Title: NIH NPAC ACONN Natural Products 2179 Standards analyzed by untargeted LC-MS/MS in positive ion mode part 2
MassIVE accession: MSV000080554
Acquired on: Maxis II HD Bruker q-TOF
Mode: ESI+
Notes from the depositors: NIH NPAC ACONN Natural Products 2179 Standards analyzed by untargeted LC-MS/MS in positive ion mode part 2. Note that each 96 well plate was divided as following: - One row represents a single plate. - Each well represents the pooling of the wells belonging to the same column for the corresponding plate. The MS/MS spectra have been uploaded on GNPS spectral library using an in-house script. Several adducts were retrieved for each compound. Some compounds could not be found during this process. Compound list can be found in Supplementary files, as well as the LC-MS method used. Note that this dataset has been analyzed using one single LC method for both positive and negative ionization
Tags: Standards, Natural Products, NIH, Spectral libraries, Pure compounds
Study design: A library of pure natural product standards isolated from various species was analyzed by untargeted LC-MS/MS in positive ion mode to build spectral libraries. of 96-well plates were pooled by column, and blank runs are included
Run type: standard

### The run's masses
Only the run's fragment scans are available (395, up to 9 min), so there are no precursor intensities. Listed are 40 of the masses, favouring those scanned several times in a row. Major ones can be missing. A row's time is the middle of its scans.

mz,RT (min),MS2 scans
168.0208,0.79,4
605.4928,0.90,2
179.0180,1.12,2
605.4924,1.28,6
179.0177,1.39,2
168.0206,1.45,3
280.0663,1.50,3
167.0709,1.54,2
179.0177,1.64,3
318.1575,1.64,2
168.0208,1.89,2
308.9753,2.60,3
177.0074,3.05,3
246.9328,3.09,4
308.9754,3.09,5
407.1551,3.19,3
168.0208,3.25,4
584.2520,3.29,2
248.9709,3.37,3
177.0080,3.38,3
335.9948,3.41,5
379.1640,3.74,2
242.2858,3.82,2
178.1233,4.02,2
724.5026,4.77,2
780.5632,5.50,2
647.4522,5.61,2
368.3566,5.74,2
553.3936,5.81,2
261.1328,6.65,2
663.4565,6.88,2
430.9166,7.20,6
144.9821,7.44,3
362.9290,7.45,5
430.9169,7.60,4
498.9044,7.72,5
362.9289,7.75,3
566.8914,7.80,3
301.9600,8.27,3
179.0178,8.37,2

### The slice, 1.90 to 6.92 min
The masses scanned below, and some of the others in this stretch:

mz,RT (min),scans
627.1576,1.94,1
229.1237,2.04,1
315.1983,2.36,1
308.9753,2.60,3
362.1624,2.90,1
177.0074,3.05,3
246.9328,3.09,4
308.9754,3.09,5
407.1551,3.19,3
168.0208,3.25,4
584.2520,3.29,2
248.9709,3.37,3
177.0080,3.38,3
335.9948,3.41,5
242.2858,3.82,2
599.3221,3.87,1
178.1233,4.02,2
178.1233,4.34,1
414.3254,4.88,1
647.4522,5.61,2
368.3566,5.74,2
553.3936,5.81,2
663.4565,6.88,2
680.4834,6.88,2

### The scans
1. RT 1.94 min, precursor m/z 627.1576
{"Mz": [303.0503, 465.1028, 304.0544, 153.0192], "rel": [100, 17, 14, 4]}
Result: The ion is C27H31O17+. Likely class: Flavonoids.
Ranked candidates: Delphinidin 3,5-diglucoside, OCC1OC(Oc2cc3c(OC4OC(CO)C(O)C(O)C4O)cc(O)cc3[o+]c2-c2cc(O)c(O)c(O)c2)C(O)C(O)C1O as [M]+: 0.17; q-Gal-glu, O=c1c(OC2OC(CO)C(O)C(O)C2O)c(-c2ccc(O)c(O)c2)oc2cc(OC3OC(CO)C(O)C(O)C3O)cc(O)c12 as [M+H]+: 0.08; none of these: 0.75

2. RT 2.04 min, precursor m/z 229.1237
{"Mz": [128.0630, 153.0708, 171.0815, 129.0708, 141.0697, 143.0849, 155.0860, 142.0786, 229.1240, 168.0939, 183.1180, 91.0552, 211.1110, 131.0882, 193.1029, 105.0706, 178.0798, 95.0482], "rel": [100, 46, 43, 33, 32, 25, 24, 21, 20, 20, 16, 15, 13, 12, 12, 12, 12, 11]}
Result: The ion is C15H17O2+.
Ranked candidates for C15H18O3 [M+H-H2O]+: 8-Epi-Xanthatine, C=C1C(=O)OC2CC(C)C(C=CC(C)=O)=CCC12: 0.23; none of these: 0.77

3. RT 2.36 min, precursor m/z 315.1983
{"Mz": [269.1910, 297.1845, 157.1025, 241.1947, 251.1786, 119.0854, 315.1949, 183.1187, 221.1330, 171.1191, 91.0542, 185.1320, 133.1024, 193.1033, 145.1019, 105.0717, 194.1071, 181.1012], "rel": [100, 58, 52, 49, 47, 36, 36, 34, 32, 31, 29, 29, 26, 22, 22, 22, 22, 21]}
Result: The ion is C20H27O3+.
Ranked candidates for C20H28O4 [M+H-H2O]+: 7beta,12alpha-Dihydroxykaurenolide, C=C1CC23CC1C(O)CC2C1(C)CCCC2(C)C(=O)OC(C21)C3O: 0.10; none of these: 0.90

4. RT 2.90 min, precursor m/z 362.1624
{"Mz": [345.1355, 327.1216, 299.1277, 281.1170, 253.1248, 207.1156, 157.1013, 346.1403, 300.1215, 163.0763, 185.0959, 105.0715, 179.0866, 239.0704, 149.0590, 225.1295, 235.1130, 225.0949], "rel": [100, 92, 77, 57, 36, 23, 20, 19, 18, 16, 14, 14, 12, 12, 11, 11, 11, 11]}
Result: Likely formula C19H20O6 ([M+NH4]+, ion C19H24NO6+).
Ranked candidates for C19H20O6 [M+NH4]+: Teucrin A, CC1C(O)C2OC(=O)C3=C2C(CCC3)C12CC(c1ccoc1)OC2=O: 0.22; Teuflidin, CC1CC2OC(=O)C3=C2C(CCC3O)C12CC(c1ccoc1)OC2=O: 0.15; CC1CC2(O)OC(=O)C3=C2C(CCC3)C12CC(c1ccco1)OC2=O: 0.07; CC1CC(=O)C2C(C(=O)O)=CCCC2C12CC(c1ccoc1)OC2=O: 0.05; CC1C(O)C2OC(=O)C3=C2C(CCC3)C12CC(c1ccco1)OC2=O: 0.04; none of these: 0.47

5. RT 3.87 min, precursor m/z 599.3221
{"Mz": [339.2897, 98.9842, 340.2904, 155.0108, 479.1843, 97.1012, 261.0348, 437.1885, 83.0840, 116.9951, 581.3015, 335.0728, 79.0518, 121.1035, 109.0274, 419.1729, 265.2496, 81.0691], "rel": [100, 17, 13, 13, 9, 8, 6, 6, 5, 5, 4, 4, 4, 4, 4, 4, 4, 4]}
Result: Likely formula C27H51O12P ([M+H]+, ion C27H52O12P+). Likely class: Glycerophospholipids.

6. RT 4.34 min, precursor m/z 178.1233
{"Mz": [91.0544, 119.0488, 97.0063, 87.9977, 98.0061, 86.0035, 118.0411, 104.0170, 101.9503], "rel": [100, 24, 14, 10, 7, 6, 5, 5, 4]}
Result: The ion is C11H16NO+.
Ranked candidates for C11H16NO [M]+: (2-formylphenyl)methyl-trimethylazanium, C[N+](C)(C)Cc1ccccc1C=O: 0.25; (4-formylphenyl)methyl-trimethylazanium, C[N+](C)(C)Cc1ccc(C=O)cc1: 0.25; trimethyl-(2-oxo-1-phenylethyl)azanium, C[N+](C)(C)C(C=O)c1ccccc1: 0.05; trimethyl(phenacyl)azanium, C[N+](C)(C)CC(=O)c1ccccc1: 0.05; none of these: 0.40

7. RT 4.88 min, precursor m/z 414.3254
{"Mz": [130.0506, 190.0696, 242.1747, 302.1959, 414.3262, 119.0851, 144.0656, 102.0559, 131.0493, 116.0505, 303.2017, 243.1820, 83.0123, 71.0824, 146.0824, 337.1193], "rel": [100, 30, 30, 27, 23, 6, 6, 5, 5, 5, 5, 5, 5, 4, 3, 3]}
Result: Likely formula C23H43NO5 ([M+H]+, ion C23H44NO5+).

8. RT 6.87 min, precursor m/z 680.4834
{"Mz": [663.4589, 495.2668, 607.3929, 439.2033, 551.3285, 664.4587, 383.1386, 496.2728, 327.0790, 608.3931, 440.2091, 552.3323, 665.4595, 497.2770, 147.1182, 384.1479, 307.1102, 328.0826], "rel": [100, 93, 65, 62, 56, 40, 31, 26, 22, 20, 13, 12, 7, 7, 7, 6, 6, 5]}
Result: The ion is C42H67NO4P+. Likely class: Organic phosphoric acids and derivatives.

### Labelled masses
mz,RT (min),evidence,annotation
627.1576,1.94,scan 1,C27H31O17+
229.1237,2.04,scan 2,C15H17O2+
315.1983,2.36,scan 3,C20H27O3+
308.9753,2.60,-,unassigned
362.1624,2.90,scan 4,probably C19H20O6 [M+NH4]+
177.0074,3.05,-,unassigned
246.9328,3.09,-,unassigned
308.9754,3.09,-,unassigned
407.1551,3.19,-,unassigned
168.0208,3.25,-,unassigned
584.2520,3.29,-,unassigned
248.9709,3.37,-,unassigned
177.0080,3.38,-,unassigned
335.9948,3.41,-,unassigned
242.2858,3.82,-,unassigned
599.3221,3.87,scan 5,probably C27H51O12P [M+H]+
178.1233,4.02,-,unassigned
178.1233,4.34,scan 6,C11H16NO+
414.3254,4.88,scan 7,probably C23H43NO5 [M+H]+
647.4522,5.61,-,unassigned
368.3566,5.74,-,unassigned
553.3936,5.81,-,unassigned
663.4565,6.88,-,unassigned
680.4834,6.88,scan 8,C42H67NO4P+